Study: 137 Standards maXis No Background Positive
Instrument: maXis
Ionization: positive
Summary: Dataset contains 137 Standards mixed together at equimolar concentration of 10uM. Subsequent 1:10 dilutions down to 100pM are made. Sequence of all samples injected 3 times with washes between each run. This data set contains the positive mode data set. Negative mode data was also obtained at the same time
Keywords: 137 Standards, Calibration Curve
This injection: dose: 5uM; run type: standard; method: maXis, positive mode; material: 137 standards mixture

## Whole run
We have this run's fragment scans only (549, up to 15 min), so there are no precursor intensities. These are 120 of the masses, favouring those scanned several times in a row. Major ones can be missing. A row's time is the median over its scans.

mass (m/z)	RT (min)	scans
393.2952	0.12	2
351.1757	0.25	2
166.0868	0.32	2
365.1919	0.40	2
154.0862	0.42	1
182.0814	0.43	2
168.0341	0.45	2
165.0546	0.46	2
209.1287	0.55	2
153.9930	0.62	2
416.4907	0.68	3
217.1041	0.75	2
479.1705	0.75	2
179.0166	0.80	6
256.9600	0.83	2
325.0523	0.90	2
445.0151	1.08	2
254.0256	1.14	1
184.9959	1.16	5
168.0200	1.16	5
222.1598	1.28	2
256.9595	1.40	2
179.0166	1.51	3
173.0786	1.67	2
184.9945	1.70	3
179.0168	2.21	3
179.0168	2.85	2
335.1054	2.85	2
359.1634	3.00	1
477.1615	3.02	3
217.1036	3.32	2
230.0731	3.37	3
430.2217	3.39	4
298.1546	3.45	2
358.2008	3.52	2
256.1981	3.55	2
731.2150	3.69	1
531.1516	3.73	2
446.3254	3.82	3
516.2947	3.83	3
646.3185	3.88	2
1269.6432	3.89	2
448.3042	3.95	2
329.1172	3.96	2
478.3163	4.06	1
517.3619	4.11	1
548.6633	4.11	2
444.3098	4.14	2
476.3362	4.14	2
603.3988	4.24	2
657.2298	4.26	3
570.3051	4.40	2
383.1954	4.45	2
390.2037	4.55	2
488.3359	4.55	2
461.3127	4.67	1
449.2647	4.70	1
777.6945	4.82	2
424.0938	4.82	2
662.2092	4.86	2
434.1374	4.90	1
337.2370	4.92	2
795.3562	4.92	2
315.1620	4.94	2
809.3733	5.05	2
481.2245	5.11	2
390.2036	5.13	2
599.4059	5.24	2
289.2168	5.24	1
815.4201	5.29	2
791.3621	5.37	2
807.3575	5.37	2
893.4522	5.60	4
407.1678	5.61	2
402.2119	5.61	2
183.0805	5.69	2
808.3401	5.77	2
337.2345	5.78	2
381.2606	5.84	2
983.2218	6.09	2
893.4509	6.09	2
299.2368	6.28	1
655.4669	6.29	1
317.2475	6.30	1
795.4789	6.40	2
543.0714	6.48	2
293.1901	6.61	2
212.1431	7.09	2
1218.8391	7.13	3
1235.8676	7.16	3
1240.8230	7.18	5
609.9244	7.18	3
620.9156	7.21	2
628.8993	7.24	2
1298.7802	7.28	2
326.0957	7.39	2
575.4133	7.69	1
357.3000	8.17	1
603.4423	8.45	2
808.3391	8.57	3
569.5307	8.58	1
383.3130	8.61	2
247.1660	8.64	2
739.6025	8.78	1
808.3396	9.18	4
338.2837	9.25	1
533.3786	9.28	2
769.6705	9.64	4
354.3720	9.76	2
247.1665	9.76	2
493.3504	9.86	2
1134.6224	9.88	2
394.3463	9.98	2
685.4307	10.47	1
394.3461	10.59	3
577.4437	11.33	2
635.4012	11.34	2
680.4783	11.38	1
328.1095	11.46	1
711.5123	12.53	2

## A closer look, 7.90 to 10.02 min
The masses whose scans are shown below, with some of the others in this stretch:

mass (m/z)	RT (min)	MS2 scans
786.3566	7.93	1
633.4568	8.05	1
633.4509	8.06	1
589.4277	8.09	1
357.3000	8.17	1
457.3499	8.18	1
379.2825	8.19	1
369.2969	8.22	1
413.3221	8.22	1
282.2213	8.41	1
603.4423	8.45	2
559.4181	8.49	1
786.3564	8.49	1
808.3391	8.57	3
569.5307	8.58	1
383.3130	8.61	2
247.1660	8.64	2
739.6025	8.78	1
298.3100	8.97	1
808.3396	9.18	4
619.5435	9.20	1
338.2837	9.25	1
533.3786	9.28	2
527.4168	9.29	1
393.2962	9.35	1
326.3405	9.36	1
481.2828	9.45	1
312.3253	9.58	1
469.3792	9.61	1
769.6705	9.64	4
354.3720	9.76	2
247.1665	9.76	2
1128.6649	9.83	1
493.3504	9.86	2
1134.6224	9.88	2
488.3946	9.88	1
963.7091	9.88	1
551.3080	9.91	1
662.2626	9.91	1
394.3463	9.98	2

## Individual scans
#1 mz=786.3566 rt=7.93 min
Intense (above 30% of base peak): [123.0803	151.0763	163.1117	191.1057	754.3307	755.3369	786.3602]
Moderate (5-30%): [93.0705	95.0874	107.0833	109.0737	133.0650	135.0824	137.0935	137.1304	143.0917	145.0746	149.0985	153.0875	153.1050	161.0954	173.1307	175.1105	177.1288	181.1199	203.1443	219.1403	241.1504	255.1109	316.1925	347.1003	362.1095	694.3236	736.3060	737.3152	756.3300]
Likely Rifaximin, COC1C=COC2(C)Oc3c(C)c(O)c4c(O)c(c5c(nc6cc(C)ccn65)c4c3C2=O)NC(=O)C(C)=CC=CC(C)C(O)C(C)C(O)C(C)C(OC(C)=O)C1C (C43H51N3O11, [M+H]+). (p = 0.74).
Structure candidates for C43H51N3O11 [M+H]+, most likely first: Rifaximin, COC1C=COC2(C)Oc3c(C)c(O)c4c(O)c(c5c(nc6cc(C)ccn65)c4c3C2=O)NC(=O)C(C)=CC=CC(C)C(O)C(C)C(O)C(C)C(OC(C)=O)C1C 0.74; COC1C=COC2(C)Oc3c(C)c(O)c4c(c3C2=O)C(N)=C(Nc2ccccc2)C(=NC(=O)C(C)=CC=CC(C)C(O)C(C)C(O)C(C)C(OC(C)=O)C1C)C4=O 0.08; CCc1ccn2c(c1)nc1c3c4c5cc(O)c3c(O)c(c12)NC(=O)C(C)=CC=CC(C)C(O)C(C)C(O)C(C)C(OC(C)=O)C(C)C(OC)C=COC(C)(O5)C4=O 0.03; none of these 0.15
Peak assignments: 786.3602: precursor; 754.3307: C42H48N3O10+ loss of CH4O; 362.1095: C14H20NO10+; 347.1003: C20H15N2O4+; 316.1925: C22H24N2+•; 255.1109: C15H15N2O2+; 191.1057: C12H15O2+; 181.1199: C9H15N3O+•; 175.1105: C12H15O+; 163.1117: C11H15O+; 161.0954: C11H13O+; 153.0875: C4H13N2O4+; 133.0650: C9H9O+; 123.0803: C8H11O+; 93.0705: C7H9+

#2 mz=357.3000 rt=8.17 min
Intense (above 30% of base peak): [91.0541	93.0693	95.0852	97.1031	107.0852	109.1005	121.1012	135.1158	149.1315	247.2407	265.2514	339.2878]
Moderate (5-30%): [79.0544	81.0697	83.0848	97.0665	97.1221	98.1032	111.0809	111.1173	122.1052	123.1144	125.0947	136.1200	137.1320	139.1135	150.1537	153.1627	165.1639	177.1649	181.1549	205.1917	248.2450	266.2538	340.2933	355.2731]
Ion C21H41O4+, likely [M+H]+ of C21H40O4; structure open. (p = 0.95).
Peak assignments: 339.2878: C21H39O3+ loss of H2O; 265.2514: C18H33O+ loss of C3H8O3; 247.2407: C18H31+; 165.1639: C12H21+; 153.1627: C11H21+; 149.1315: C11H17+; 137.1320: C10H17+; 135.1158: C10H15+; 121.1012: C9H13+; 111.1173: C8H15+; 111.0809: C7H11O+; 109.1005: C8H13+; 107.0852: C8H11+; 95.0852: C7H11+; 93.0693: C7H9+; 91.0541: C7H7+; 83.0848: C6H11+; 81.0697: C6H9+; 79.0544: C6H7+

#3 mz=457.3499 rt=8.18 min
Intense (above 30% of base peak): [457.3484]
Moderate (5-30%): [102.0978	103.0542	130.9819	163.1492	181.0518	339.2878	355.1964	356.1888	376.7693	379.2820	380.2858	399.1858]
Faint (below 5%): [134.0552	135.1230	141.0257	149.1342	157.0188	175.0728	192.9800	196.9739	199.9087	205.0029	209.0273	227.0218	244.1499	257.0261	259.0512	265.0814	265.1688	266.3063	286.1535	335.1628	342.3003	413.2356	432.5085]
Small ions: 103.0542 C8H7+.

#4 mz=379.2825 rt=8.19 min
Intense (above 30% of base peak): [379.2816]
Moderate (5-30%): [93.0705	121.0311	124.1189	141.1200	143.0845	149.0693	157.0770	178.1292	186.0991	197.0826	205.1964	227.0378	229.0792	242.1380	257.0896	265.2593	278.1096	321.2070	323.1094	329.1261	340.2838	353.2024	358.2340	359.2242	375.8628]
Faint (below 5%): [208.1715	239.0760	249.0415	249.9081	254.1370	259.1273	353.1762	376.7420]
Appears at about the same time as scan 2, and the two masses fit one molecule, C21H40O4, as [M+H]+ there and [M+Na]+ here. That would make the ion C21H40NaO4+.

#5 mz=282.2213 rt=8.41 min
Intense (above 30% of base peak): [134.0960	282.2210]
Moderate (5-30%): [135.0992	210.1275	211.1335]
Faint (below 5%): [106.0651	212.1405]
Tentatively DBDPA, CC(C)(C)c1ccc(Nc2ccc(C(C)(C)C)cc2)cc1 or a related isomer (C20H27N, [M+H]+). A better scan would help confirm this. (p = 0.54).
Structure candidates for C20H27N [M+H]+, most likely first: DBDPA, CC(C)(C)c1ccc(Nc2ccc(C(C)(C)C)cc2)cc1 0.35; N-phenyl-4-(2,4,4-trimethylpentan-2-yl)aniline, CC(C)(C)CC(C)(C)c1ccc(Nc2ccccc2)cc1 0.16; none of these 0.49
Peak assignments: 282.2210: precursor; 210.1275: C15H16N+ loss of C5H12; 134.0960: C9H12N+; 106.0651: C7H8N+

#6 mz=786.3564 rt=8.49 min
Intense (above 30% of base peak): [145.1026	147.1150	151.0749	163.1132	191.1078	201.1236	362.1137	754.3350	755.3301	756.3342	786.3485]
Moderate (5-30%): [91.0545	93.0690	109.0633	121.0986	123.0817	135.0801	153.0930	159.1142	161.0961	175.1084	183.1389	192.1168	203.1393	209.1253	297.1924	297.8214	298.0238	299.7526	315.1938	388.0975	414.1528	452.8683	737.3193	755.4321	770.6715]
Tentatively Rifaximin, COC1C=COC2(C)Oc3c(C)c(O)c4c(O)c(c5c(nc6cc(C)ccn65)c4c3C2=O)NC(=O)C(C)=CC=CC(C)C(O)C(C)C(O)C(C)C(OC(C)=O)C1C (C43H51N3O11, [M+H]+). (p = 0.65).
Structure candidates for C43H51N3O11 [M+H]+, most likely first: Rifaximin, COC1C=COC2(C)Oc3c(C)c(O)c4c(O)c(c5c(nc6cc(C)ccn65)c4c3C2=O)NC(=O)C(C)=CC=CC(C)C(O)C(C)C(O)C(C)C(OC(C)=O)C1C 0.65; COC1C=COC2(C)Oc3c(C)c(O)c4c(c3C2=O)C(N)=C(Nc2ccccc2)C(=NC(=O)C(C)=CC=CC(C)C(O)C(C)C(O)C(C)C(OC(C)=O)C1C)C4=O 0.12; CCc1ccn2c(c1)nc1c3c4c5cc(O)c3c(O)c(c12)NC(=O)C(C)=CC=CC(C)C(O)C(C)C(O)C(C)C(OC(C)=O)C(C)C(OC)C=COC(C)(O5)C4=O 0.04; COC(=O)C1C(C)C(OC)C=COC2(C)Oc3c(C)c(O)c4c(O)c(c5c(nc6cc(C)ccn65)c4c3C2=O)NC(=O)C(C)=CC=CC(C)C(O)C(C)C(O)C1C 0.03; none of these 0.16
Peak assignments: 754.3350: C42H48N3O10+ loss of CH4O; 414.1528: C22H24NO7+; 362.1137: C20H16N3O4+; 315.1938: C20H27O3+; 297.1924: C16H27NO4+•; 203.1393: C9H19N2O3+; 201.1236: C9H17N2O3+; 175.1084: C7H15N2O3+; 161.0961: C11H13O+; 151.0749: C9H11O2+; 135.0801: C9H11O+; 109.0633: C5H7N3+•; 93.0690: C7H9+; 91.0545: C7H7+

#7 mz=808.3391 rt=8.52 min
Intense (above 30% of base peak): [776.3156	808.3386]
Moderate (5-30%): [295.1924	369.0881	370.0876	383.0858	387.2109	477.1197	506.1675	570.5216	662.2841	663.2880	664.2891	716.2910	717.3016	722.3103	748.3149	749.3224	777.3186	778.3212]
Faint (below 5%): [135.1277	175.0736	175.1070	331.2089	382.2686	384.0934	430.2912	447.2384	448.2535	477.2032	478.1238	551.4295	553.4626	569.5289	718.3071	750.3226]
Tentatively Rifaximin, COC1C=COC2(C)Oc3c(C)c(O)c4c(O)c(c5c(nc6cc(C)ccn65)c4c3C2=O)NC(=O)C(C)=CC=CC(C)C(O)C(C)C(O)C(C)C(OC(C)=O)C1C (C43H51N3O11, [M+Na]+). (p = 0.67).
Structure candidates for C43H51N3O11 [M+Na]+, most likely first: Rifaximin, COC1C=COC2(C)Oc3c(C)c(O)c4c(O)c(c5c(nc6cc(C)ccn65)c4c3C2=O)NC(=O)C(C)=CC=CC(C)C(O)C(C)C(O)C(C)C(OC(C)=O)C1C 0.67; COC1C=COC2(C)Oc3c(C)c(O)c4c(c3C2=O)C(=N)C(Nc2ccccc2)=C(NC(=O)C(C)=CC=CC(C)C(O)C(C)C(O)C(C)C(OC(C)=O)C1C)C4=O 0.10; COC1C=COC2(C)Oc3c(C)c(O)c4c(O)c(c5c(nc6cc(C)ccn65)c4c3C2=O)NC(=O)C(C)=CC=CC(C)C(O)C(C)C(O)CC(C)(OC(C)=O)C1C 0.06; COC1C=COC2(C)Oc3c(C)c(O)c4c(O)c(c5c(nc6c(C)cccn65)c4c3C2=O)NC(=O)C(C)=CC=CC(C)C(O)C(C)C(O)C(C)C(OC(C)=O)C1C 0.05; CCc1ccn2c(c1)nc1c3c4c5cc(O)c3c(O)c(c12)NC(=O)C(C)=CC=CC(C)C(O)C(C)C(O)C(C)C(OC(C)=O)C(C)C(OC)C=COC(C)(O5)C4=O 0.04; none of these 0.08
Peak assignments: 808.3386: precursor; 776.3156: C42H47N3NaO10+ loss of CH4O; 750.3226: C42H49NNaO10+ loss of CH2N2O; 749.3224: C41H48N3NaO9+•; 748.3149: C41H47N3NaO9+ loss of C2H4O2; 722.3103: C41H44N3O9+; 295.1924: C20H25NO+•; 175.1070: C7H15N2O3+

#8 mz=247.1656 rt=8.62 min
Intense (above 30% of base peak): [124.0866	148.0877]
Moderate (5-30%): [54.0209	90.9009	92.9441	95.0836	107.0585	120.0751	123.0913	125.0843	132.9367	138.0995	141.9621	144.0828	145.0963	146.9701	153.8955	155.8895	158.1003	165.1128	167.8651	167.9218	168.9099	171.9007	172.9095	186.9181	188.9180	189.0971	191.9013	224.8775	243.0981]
Best ion formula, uncertain: C12H19N6+. Some main peaks are unassigned, so the spectrum may be mixed.

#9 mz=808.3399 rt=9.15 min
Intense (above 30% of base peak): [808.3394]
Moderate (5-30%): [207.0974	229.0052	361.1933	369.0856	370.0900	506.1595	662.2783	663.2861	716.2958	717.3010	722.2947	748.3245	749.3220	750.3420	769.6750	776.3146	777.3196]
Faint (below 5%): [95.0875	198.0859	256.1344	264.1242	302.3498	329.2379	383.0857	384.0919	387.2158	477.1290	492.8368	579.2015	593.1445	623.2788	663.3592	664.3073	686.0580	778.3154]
Tentatively Rifaximin, COC1C=COC2(C)Oc3c(C)c(O)c4c(O)c(c5c(nc6cc(C)ccn65)c4c3C2=O)NC(=O)C(C)=CC=CC(C)C(O)C(C)C(O)C(C)C(OC(C)=O)C1C (C43H51N3O11, [M+Na]+). (p = 0.67).
Structure candidates for C43H51N3O11 [M+Na]+, most likely first: Rifaximin, COC1C=COC2(C)Oc3c(C)c(O)c4c(O)c(c5c(nc6cc(C)ccn65)c4c3C2=O)NC(=O)C(C)=CC=CC(C)C(O)C(C)C(O)C(C)C(OC(C)=O)C1C 0.67; COC1C=COC2(C)Oc3c(C)c(O)c4c(c3C2=O)C(N)=C(Nc2ccccc2)C(=NC(=O)C(C)=CC=CC(C)C(O)C(C)C(O)C(C)C(OC(C)=O)C1C)C4=O 0.11; COC1C=COC2(C)Oc3c(C)c(O)c4c(O)c(c5c(nc6cc(C)ccn65)c4c3C2=O)NC(=O)C(C)=CC=CC(C)C(O)C(C)C(O)CC(C)(OC(C)=O)C1C 0.05; COC1C=COC2(C)Oc3c(C)c(O)c4c(O)c(c5c(nc6c(C)cccn65)c4c3C2=O)NC(=O)C(C)=CC=CC(C)C(O)C(C)C(O)C(C)C(OC(C)=O)C1C 0.05; COC1C=COC2(C)Oc3c(C)c(O)c4c(O)c(c5c(nc6ccc(C)cn65)c4c3C2=O)NC(=O)C(C)=CC=CC(C)C(O)C(C)C(O)C(C)C(OC(C)=O)C1C 0.04; none of these 0.08
Peak assignments: 808.3394: precursor; 777.3196: C42H48N3NaO10+•; 776.3146: C42H47N3NaO10+ loss of CH4O; 750.3420: C43H48N3O9+; 748.3245: C43H46N3O9+; 593.1445: C32H26NaO10+; 264.1242: C14H18NO4+; 256.1344: C16H18NO2+; 229.0052: C5H6N2NaO7+; 207.0974: C7H15N2O5+

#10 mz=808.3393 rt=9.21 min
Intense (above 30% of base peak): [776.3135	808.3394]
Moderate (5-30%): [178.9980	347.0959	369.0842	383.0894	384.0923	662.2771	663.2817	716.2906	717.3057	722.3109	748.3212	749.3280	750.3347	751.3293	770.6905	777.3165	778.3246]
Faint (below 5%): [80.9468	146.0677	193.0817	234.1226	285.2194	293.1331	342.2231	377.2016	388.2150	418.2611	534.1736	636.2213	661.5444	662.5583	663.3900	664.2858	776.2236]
Tentatively Rifaximin, COC1C=COC2(C)Oc3c(C)c(O)c4c(O)c(c5c(nc6cc(C)ccn65)c4c3C2=O)NC(=O)C(C)=CC=CC(C)C(O)C(C)C(O)C(C)C(OC(C)=O)C1C (C43H51N3O11, [M+Na]+). (p = 0.68).
Structure candidates for C43H51N3O11 [M+Na]+, most likely first: Rifaximin, COC1C=COC2(C)Oc3c(C)c(O)c4c(O)c(c5c(nc6cc(C)ccn65)c4c3C2=O)NC(=O)C(C)=CC=CC(C)C(O)C(C)C(O)C(C)C(OC(C)=O)C1C 0.68; COC1C=COC2(C)Oc3c(C)c(O)c4c(c3C2=O)C(N)=C(Nc2ccccc2)C(=NC(=O)C(C)=CC=CC(C)C(O)C(C)C(O)C(C)C(OC(C)=O)C1C)C4=O 0.10; COC1C=COC2(C)Oc3c(C)c(O)c4c(O)c(c5c(nc6c(C)cccn65)c4c3C2=O)NC(=O)C(C)=CC=CC(C)C(O)C(C)C(O)C(C)C(OC(C)=O)C1C 0.06; COC1C=COC2(C)Oc3c(C)c(O)c4c(O)c(c5c(nc6ccc(C)cn65)c4c3C2=O)NC(=O)C(C)=CC=CC(C)C(O)C(C)C(O)C(C)C(OC(C)=O)C1C 0.05; CCc1ccn2c(c1)nc1c3c4c5cc(O)c3c(O)c(c12)NC(=O)C(C)=CC=CC(C)C(O)C(C)C(O)C(C)C(OC(C)=O)C(C)C(OC)C=COC(C)(O5)C4=O 0.04; none of these 0.07
Peak assignments: 808.3394: precursor; 778.3246: C42H49N3NaO10+ loss of CH2O; 776.3135: C42H47N3NaO10+ loss of CH4O; 751.3293: C42H50NNaO10+•; 717.3057: C42H46NaO9+ loss of CH5N3O2; 716.2906: C40H43N3NaO8+ loss of C3H8O3; 662.2771: C40H40NO8+; 234.1226: C12H16N3O2+; 193.0817: C6H13N2O5+; 146.0677: C6H9N3Na+

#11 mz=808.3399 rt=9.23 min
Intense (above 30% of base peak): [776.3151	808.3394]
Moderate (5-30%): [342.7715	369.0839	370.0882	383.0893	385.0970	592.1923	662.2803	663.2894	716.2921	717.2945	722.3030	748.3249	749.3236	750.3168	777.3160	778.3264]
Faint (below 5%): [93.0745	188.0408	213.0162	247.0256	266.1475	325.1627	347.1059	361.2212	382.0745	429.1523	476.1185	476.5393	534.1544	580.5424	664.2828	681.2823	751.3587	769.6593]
Likely Rifaximin, COC1C=COC2(C)Oc3c(C)c(O)c4c(O)c(c5c(nc6cc(C)ccn65)c4c3C2=O)NC(=O)C(C)=CC=CC(C)C(O)C(C)C(O)C(C)C(OC(C)=O)C1C (C43H51N3O11, [M+Na]+). (p = 0.71).
Structure candidates for C43H51N3O11 [M+Na]+, most likely first: Rifaximin, COC1C=COC2(C)Oc3c(C)c(O)c4c(O)c(c5c(nc6cc(C)ccn65)c4c3C2=O)NC(=O)C(C)=CC=CC(C)C(O)C(C)C(O)C(C)C(OC(C)=O)C1C 0.71; COC1C=COC2(C)Oc3c(C)c(O)c4c(c3C2=O)C(N)=C(Nc2ccccc2)C(=NC(=O)C(C)=CC=CC(C)C(O)C(C)C(O)C(C)C(OC(C)=O)C1C)C4=O 0.10; COC1C=COC2(C)Oc3c(C)c(O)c4c(O)c(c5c(nc6c(C)cccn65)c4c3C2=O)NC(=O)C(C)=CC=CC(C)C(O)C(C)C(O)C(C)C(OC(C)=O)C1C 0.06; COC1C=COC2(C)Oc3c(C)c(O)c4c(O)c(c5c(nc6ccc(C)cn65)c4c3C2=O)NC(=O)C(C)=CC=CC(C)C(O)C(C)C(O)C(C)C(OC(C)=O)C1C 0.04; CCc1ccn2c(c1)nc1c3c4c5cc(O)c3c(O)c(c12)NC(=O)C(C)=CC=CC(C)C(O)C(C)C(O)C(C)C(OC(C)=O)C(C)C(OC)C=COC(C)(O5)C4=O 0.03; none of these 0.06
Peak assignments: 808.3394: precursor; 778.3264: C42H49N3NaO10+ loss of CH2O; 776.3151: C42H47N3NaO10+ loss of CH4O; 750.3168: C43H46N2O10+•; 748.3249: C43H46N3O9+; 717.2945: C37H46N2NaO11+ loss of C6H5N; 662.2803: C37H41N3NaO7+; 369.0839: C20H14N2NaO4+; 266.1475: C11H21N3NaO3+; 213.0162: C10H6NaO4+; 188.0408: C3H10NO8+

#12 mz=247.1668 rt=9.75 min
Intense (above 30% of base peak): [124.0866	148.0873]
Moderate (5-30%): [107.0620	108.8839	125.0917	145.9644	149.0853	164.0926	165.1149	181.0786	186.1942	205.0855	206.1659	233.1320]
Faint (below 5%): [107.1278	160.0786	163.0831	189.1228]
Best ion formula, uncertain: C12H19N6+. A better scan would help confirm this. (p = 0.86).
Peak assignments: 164.0926: C7H10N5+ loss of C5H9N; 148.0873: C8H10N3+ loss of C4H9N3; 124.0866: C6H10N3+

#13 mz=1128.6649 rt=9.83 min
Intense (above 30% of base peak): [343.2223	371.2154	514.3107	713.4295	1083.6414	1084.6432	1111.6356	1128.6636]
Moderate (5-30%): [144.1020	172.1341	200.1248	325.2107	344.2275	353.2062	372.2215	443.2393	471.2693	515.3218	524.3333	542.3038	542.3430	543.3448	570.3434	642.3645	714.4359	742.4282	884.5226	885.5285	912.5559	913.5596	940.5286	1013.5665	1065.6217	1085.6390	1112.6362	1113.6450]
Formula C54H90N6O18, ion [M+NH4]+. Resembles valinomycin (CC1OC(=O)C(C(C)C)NC(=O)C(C(C)C)OC(=O)C(C(C)C)NC(=O)C(C)OC(=O)C(C(C)C)NC(=O)C(C(C)C)OC(=O)C(C(C)C)NC(=O)C(C)OC(=O)C(C(C)C)NC(=O)C(C(C)C)OC(=O)C(C(C)C)NC1=O) but not peak for peak; possibly an isomer. (Organic acids and derivatives > Peptidomimetics).
Peak assignments: 1128.6636: precursor; 1112.6362: C53H90N7O18+ loss of CH4; 1111.6356: C54H91N6O18+ loss of NH3; 1084.6432: C52H90N7O17+ loss of C2H4O; 1083.6414: C53H91N6O17+ loss of CH3NO; 325.2107: C17H29N2O4+; 144.1020: C7H14NO2+

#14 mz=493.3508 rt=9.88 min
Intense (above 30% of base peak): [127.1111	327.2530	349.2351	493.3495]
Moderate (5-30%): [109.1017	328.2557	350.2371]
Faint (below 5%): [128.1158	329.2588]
Best ion formula, uncertain: C27H50NaO6+.
Peak assignments: 493.3495: precursor; 349.2351: C19H34NaO4+; 327.2530: C19H35O4+; 127.1111: C8H15O+; 109.1017: C8H13+

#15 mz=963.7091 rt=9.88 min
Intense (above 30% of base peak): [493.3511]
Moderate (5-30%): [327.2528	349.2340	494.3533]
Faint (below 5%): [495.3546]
Ion formula C54H100NaO12+; adduct and structure open. (p = 0.99). Likely class: Glycerolipids.
Peak assignments: 349.2340: C19H34NaO4+; 327.2528: C19H35O4+

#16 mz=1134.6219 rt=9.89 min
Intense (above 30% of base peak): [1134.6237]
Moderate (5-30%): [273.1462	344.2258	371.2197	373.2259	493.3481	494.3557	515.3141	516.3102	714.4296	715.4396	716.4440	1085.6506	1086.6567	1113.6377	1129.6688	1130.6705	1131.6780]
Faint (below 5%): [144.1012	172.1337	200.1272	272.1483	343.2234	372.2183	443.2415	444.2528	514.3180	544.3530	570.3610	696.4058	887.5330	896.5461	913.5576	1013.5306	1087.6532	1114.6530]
Small ions: 172.1337 C9H18NO2+.

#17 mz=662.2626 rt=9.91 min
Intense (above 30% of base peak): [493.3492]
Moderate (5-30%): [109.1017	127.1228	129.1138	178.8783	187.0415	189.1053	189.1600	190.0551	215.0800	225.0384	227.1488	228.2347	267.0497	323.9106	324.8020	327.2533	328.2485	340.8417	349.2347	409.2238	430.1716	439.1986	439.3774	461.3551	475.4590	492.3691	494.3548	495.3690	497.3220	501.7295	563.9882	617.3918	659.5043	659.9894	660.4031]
Small ions: 127.1228 C7H15N2+, 109.1017 C8H13+.

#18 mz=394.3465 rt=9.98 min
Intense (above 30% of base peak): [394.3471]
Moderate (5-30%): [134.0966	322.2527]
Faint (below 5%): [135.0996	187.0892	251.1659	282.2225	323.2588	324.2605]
Likely DODPA, CC(C)(C)CC(C)(C)c1ccc(Nc2ccc(C(C)(C)CC(C)(C)C)cc2)cc1 (C28H43N, [M+H]+). (p = 0.71). Likely class: Benzene and substituted derivatives.
Structure candidates for C28H43N [M+H]+, most likely first: DODPA, CC(C)(C)CC(C)(C)c1ccc(Nc2ccc(C(C)(C)CC(C)(C)C)cc2)cc1 0.71; CCCCCC(C)(C)c1ccc(Nc2ccc(C(C)(C)CCCCC)cc2)cc1 0.12; CCC(C)(C)C(C)(C)c1ccc(Nc2ccc(C(C)(C)C(C)(C)CC)cc2)cc1 0.04; none of these 0.13
Peak assignments: 394.3471: precursor; 323.2588: C23H33N+•; 322.2527: C23H32N+ loss of C5H12; 282.2225: C20H28N+; 134.0966: C9H12N+

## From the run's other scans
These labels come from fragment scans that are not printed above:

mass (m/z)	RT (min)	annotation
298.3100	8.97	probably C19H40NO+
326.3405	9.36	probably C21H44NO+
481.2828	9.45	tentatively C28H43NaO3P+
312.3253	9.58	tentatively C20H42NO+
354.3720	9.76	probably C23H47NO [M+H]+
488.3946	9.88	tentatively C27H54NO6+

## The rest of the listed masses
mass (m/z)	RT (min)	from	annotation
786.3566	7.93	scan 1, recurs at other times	likely Rifaximin, C43H51N3O11 [M+H]+ (perhaps background, or a peak's tail)
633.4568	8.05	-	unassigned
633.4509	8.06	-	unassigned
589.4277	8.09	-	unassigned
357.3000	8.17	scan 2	probably C21H40O4 [M+H]+
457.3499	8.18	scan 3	unassigned
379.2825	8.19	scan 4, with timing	probably [M+Na]+ of the molecule that gives 357.3000 (C21H40O4)
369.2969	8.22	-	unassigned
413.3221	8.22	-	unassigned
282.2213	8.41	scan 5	tentatively DBDPA or an isomer, C20H27N [M+H]+, usually a lab contaminant
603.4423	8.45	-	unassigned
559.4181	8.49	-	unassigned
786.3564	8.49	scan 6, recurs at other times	tentatively Rifaximin, C43H51N3O11 [M+H]+ (perhaps background, or a peak's tail)
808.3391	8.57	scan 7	tentatively Rifaximin, C43H51N3O11 [M+Na]+
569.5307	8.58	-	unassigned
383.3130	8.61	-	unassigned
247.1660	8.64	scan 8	tentatively C12H19N6+ (the spectrum may be mixed)
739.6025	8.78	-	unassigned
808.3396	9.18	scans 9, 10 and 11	likely Rifaximin, C43H51N3O11 [M+Na]+
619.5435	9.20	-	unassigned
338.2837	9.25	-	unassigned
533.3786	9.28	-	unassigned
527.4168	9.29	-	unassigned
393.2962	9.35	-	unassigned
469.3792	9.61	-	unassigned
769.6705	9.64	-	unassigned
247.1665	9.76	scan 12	tentatively C12H19N6+
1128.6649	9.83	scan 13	tentatively valinomycin or an isomer, C54H90N6O18 [M+NH4]+
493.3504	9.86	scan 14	tentatively C27H50NaO6+
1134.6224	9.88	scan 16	unassigned
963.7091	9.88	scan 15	C54H100NaO12+
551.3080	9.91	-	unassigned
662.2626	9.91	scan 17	unassigned
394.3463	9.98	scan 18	likely DODPA, C28H43N [M+H]+, usually a lab contaminant

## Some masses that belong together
- At 8.17 min, 2 masses probably come from one molecule, C21H40O4: 357.3000 [M+H]+ and 379.2825 [M+Na]+.